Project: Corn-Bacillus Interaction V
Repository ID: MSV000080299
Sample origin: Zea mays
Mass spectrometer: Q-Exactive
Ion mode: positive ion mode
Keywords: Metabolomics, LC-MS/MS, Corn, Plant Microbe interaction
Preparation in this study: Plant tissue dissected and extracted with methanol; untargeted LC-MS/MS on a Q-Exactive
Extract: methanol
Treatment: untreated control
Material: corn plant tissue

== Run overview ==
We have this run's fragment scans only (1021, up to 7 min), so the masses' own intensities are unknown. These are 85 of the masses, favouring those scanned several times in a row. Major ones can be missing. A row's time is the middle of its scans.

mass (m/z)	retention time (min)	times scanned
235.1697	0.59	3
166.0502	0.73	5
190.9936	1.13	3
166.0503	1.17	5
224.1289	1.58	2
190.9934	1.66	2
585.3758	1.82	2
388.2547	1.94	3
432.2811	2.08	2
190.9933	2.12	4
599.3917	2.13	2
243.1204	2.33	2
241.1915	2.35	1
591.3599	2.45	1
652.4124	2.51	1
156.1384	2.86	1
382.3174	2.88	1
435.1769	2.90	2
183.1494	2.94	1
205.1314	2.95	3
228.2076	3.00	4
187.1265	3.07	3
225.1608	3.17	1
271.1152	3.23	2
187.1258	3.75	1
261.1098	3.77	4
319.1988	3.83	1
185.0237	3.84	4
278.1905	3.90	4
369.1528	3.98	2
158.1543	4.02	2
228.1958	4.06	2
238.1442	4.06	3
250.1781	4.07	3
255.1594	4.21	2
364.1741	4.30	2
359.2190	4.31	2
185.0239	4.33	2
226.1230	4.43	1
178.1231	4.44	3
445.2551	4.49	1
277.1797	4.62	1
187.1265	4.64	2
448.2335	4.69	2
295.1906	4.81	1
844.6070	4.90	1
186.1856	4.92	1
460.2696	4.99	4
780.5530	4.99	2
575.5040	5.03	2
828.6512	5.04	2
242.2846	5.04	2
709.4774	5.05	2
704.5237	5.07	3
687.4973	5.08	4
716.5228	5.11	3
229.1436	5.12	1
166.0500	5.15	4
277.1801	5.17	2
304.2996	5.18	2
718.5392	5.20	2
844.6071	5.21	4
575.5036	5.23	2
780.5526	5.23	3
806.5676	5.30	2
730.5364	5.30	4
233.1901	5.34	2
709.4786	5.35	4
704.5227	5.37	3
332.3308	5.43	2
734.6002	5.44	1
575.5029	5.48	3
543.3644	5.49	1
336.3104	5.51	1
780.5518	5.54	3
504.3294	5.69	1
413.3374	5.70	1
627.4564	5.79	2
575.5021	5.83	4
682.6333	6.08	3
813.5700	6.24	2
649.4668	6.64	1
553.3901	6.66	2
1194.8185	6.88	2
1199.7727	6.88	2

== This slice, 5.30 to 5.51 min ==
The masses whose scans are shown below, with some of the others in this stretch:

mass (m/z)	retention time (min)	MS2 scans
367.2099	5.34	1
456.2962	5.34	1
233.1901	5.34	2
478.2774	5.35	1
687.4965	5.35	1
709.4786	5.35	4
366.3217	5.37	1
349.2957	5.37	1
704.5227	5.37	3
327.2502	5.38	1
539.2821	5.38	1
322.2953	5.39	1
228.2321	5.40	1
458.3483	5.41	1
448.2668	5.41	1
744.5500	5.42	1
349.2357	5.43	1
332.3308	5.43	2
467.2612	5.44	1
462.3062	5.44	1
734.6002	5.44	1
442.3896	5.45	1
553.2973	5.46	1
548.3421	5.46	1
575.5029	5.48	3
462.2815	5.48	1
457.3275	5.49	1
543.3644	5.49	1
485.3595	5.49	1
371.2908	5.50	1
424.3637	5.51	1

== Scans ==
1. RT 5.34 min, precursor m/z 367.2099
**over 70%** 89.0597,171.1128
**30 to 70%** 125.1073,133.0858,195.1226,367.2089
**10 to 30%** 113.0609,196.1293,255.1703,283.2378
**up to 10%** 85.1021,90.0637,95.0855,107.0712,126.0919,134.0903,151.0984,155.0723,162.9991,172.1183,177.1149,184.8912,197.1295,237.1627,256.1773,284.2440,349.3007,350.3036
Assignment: No confident match or formula.

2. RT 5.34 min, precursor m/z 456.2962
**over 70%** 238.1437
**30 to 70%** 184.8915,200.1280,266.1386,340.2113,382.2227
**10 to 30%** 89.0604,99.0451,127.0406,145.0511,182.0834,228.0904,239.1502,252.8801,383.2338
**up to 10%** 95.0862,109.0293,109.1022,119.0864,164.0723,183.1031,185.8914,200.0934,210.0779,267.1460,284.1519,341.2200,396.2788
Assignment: No confident match or formula.

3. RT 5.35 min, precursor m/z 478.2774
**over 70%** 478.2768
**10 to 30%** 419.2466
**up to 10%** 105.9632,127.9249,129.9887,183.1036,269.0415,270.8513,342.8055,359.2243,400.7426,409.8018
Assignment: Tentative composition C24H41NNaO7+. This ion alone may not settle the call.

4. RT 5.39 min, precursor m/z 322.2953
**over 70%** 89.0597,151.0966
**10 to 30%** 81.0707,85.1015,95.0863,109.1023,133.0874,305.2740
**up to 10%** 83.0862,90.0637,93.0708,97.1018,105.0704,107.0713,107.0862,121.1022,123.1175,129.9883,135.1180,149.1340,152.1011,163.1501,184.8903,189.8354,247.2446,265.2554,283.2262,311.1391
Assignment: [M+NH4]+ of C17H36O4; a weak lead is 2-[2-(2-undecoxyethoxy)ethoxy]ethanol, CCCCCCCCCCCOCCOCCOCCO or something close to it.
Peaks: 81.0707 = C6H9+; 83.0862 = C6H11+; 85.1015 = C6H13+; 95.0863 = C7H11+; 97.1018 = C7H13+; 121.1022 = C9H13+; 123.1175 = C9H15+; 151.0966 = C6H15O4+

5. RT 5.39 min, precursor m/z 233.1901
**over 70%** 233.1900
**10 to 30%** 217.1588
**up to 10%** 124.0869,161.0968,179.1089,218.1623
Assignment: C16H25O+; most likely C16H24O as [M+H]+. No structure assigned.
Possible structures for C16H24O [M+H]+ (probability): 1-(3,5-ditert-butylphenyl)ethanone, CC(=O)c1cc(C(C)(C)C)cc(C(C)(C)C)c1, p=11%; p-Octylacetophenone, CCCCCCCCc1ccc(C(C)=O)cc1, p=4%; none of these, p=85%
Peaks: 161.0968 = C11H13O+ loss of C5H12; 217.1588 = C15H21O+ loss of CH4; 233.1900 = C16H25O+ (precursor)

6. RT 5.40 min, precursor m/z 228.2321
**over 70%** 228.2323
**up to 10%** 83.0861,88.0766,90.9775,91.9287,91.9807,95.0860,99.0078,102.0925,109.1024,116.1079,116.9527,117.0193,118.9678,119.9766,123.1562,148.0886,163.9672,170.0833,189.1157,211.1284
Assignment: C14H30NO+; most likely C14H29NO as [M+H]+. No structure assigned.

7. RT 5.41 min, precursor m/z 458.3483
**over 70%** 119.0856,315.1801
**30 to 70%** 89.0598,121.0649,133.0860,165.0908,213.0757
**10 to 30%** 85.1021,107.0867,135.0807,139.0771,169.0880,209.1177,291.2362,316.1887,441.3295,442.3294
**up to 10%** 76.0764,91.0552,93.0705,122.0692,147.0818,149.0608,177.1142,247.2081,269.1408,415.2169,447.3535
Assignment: C25H48NO6+; most likely C25H44O6 as [M+NH4]+. No structure assigned. Class: Benzene and substituted derivatives.
Possible structures for C25H44O6 [M+NH4]+ (probability): CCCCCCC(C)(C)c1ccc(OCCOCCOCCOCCOCCO)cc1, p=28%; CCCCCCCCCc1ccc(OCCOCCOCCOCCOCCO)cc1, p=14%; none of these, p=58%
Peaks: 85.1021 = C6H13+; 91.0552 = C7H7+; 93.0705 = C7H9+; 119.0856 = C9H11+; 121.0649 = C8H9O+; 135.0807 = C9H11O+; 165.0908 = C10H13O2+; 169.0880 = C12H11N+•; 209.1177 = C12H17O3+; 213.0757 = C10H13O5+; 315.1801 = C16H27O6+

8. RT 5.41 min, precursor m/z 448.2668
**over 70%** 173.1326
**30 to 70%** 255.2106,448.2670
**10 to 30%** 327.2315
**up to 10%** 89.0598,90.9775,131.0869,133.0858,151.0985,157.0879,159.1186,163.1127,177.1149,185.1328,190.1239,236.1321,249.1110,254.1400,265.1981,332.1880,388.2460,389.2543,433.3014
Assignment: Tentative composition C23H39NNaO6+. This ion alone may not settle the call.
Peaks: 173.1326 = C13H17+; 185.1328 = C14H17+; 255.2106 = C19H27+; 327.2315 = C22H31O2+; 388.2460 = C21H35NNaO4+ loss of C2H4O2; 448.2670 = C23H39NNaO6+ (precursor)

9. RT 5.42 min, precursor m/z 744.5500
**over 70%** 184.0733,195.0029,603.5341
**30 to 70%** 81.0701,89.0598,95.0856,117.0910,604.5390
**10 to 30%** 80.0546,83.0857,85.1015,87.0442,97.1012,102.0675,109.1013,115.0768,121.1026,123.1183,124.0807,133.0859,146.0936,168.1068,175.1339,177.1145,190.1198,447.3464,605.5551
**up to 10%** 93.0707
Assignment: No confident match or formula.

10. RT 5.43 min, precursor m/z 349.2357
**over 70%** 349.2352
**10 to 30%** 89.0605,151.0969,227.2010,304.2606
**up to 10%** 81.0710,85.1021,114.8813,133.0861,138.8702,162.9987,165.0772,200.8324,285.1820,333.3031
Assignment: Tentative composition C19H34NaO4+. This scan alone may not settle the call.
Peaks: 85.1021 = C6H13+; 151.0969 = C6H15O4+; 227.2010 = C14H27O2+; 349.2352 = C19H34NaO4+ (precursor)

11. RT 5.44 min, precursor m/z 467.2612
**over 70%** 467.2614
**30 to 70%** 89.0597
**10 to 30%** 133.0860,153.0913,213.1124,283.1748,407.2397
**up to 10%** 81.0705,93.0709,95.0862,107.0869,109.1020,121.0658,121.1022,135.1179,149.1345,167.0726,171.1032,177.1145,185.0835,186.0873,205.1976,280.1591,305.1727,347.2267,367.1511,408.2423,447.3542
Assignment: Precursor loses C2H4O2 to 407.2397.

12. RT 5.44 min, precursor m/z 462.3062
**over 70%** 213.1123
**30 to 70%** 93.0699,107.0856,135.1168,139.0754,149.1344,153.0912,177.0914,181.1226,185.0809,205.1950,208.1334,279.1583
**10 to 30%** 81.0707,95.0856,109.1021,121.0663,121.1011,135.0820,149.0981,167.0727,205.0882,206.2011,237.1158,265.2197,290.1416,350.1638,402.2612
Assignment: Formula candidates: C23H44NO8+ 0.52. Under C23H44NO8+: fragments: 213.1123 C11H17O4+, 208.1334 C12H18NO2+, 205.1950 C15H25+, 185.0809 C9H13O4+, 181.1226 C11H17O2+, 177.0914 C11H13O2+, 153.0912 C9H13O2+, 139.0754 C8H11O2+, 135.1168 C10H15+, 121.1011 C9H13+, 109.1021 C8H13+, 107.0856 C8H11+, 95.0856 C7H11+, 93.0699 C7H9+, 81.0707 C6H9+.

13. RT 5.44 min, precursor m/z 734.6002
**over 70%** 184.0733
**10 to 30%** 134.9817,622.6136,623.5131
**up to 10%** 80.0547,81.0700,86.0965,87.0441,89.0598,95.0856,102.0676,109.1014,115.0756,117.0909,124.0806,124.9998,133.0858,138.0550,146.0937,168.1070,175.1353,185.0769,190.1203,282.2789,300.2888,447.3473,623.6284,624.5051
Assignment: Unassigned.

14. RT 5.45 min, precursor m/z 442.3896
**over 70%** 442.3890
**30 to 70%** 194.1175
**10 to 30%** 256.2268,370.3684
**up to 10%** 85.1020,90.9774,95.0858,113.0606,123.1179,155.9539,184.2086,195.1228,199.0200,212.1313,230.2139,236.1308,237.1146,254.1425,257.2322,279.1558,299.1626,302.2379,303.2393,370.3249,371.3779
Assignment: Formula candidates: C26H52NO4+ 0.61. Top candidate: [M+H]+ of C26H51NO4. Under C26H52NO4+: assigned product ions: 370.3684 C23H48NO2+, 256.2268 C15H30NO2+, 194.1175 C11H16NO2+.

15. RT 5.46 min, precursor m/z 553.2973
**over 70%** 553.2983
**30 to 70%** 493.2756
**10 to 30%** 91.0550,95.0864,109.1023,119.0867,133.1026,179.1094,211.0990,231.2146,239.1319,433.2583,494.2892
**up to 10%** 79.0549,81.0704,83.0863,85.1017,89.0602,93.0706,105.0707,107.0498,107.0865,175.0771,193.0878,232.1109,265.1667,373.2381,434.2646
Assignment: Precursor loses C2H4O2 to 493.2756.

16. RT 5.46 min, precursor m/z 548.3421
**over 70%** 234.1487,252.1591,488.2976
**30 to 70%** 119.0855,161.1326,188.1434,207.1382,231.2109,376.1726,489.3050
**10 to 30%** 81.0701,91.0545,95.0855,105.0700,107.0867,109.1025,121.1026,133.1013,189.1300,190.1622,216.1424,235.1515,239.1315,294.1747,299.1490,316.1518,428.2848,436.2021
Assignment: Tentative composition C27H50NO10+. This scan alone may not settle the call.
Peaks: 81.0701 = C6H9+; 91.0545 = C7H7+; 95.0855 = C7H11+; 105.0700 = C8H9+; 119.0855 = C9H11+; 133.1013 = C10H13+; 161.1326 = C12H17+; 188.1434 = C13H18N+; 207.1382 = C13H19O2+; 231.2109 = C17H27+; 234.1487 = C14H20NO2+; 239.1315 = C16H17NO+•; 252.1591 = C14H22NO3+; 299.1490 = C15H23O6+; 316.1518 = C15H24O7+•; 376.1726 = C17H28O9+•; 428.2848 = C19H42NO9+; 488.2976 = C25H44O9+•; 489.3050 = C25H45O9+ loss of C2H5NO

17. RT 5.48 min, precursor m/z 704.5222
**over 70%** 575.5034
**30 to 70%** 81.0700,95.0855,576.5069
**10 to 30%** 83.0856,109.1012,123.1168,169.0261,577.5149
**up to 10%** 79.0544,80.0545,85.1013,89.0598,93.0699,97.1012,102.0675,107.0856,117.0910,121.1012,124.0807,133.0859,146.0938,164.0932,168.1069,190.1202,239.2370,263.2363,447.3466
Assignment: C38H75NO8P+; most likely C38H71O8P as [M+NH4]+. No structure assigned. Class: Glycerophospholipids.
Peaks: 79.0544 = C6H7+; 81.0700 = C6H9+; 83.0856 = C6H11+; 85.1013 = C6H13+; 93.0699 = C7H9+; 95.0855 = C7H11+; 97.1012 = C7H13+; 107.0856 = C8H11+; 109.1012 = C8H13+; 117.0910 = C6H13O2+; 121.1012 = C9H13+; 123.1168 = C9H15+; 169.0261 = C4H10O5P+; 239.2370 = C16H31O+; 263.2363 = C18H31O+; 575.5034 = C37H67O4+

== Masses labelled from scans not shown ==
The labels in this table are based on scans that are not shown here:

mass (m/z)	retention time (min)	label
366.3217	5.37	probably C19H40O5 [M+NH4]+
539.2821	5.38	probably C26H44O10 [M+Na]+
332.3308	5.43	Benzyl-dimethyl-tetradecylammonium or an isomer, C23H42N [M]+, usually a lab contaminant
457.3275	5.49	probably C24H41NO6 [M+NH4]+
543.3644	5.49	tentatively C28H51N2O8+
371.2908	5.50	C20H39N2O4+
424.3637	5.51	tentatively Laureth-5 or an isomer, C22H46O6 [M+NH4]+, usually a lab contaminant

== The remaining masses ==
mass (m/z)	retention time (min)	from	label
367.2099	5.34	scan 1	not assigned
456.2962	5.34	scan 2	not assigned
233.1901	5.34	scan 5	probably C16H24O [M+H]+
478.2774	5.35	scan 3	tentatively C24H41NNaO7+
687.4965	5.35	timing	probably [M+H]+ of the molecule that gives 704.5227 (C38H71O8P)
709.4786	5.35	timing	probably [M+Na]+ of the molecule that gives 704.5227 (C38H71O8P)
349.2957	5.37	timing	probably [M+H]+ of the molecule that gives 366.3217 (C19H40O5)
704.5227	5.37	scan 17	probably C38H71O8P [M+NH4]+
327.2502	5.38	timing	probably [M+Na]+ of the molecule that gives 322.2953 (tentatively 2-[2-(2-undecoxyethoxy)ethoxy]ethanol or an isomer), usually a lab contaminant
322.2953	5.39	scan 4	tentatively 2-[2-(2-undecoxyethoxy)ethoxy]ethanol or an isomer, C17H36O4 [M+NH4]+, usually a lab contaminant
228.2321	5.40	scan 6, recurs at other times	probably C14H29NO [M+H]+ (perhaps background, or a peak's tail)
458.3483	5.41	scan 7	probably C25H44O6 [M+NH4]+
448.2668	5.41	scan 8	tentatively C23H39NNaO6+
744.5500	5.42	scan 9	not assigned
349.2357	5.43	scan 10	tentatively C19H34NaO4+
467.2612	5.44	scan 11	not assigned
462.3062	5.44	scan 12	not assigned
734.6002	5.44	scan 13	not assigned
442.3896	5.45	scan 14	not assigned
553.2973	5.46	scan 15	not assigned
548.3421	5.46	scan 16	tentatively C27H50NO10+
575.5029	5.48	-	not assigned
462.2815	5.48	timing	probably [M+Na]+ of the molecule that gives 457.3275 (C24H41NO6)
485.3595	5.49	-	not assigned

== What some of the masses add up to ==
- At 5.37 min, 2 masses probably come from one molecule, C19H40O5: 366.3217 [M+NH4]+ and 349.2957 [M+H]+.
- At 5.37 min, 3 masses probably come from one molecule, C38H71O8P: 704.5227 [M+NH4]+, 687.4965 [M+H]+ and 709.4786 [M+Na]+.
- At 5.39 min, 2 masses probably come from one molecule, tentatively 2-[2-(2-undecoxyethoxy)ethoxy]ethanol or an isomer (C17H36O4), usually a lab contaminant: 322.2953 [M+NH4]+ and 327.2502 [M+Na]+.
- At 5.49 min, 2 masses probably come from one molecule, C24H41NO6: 457.3275 [M+NH4]+ and 462.2815 [M+Na]+.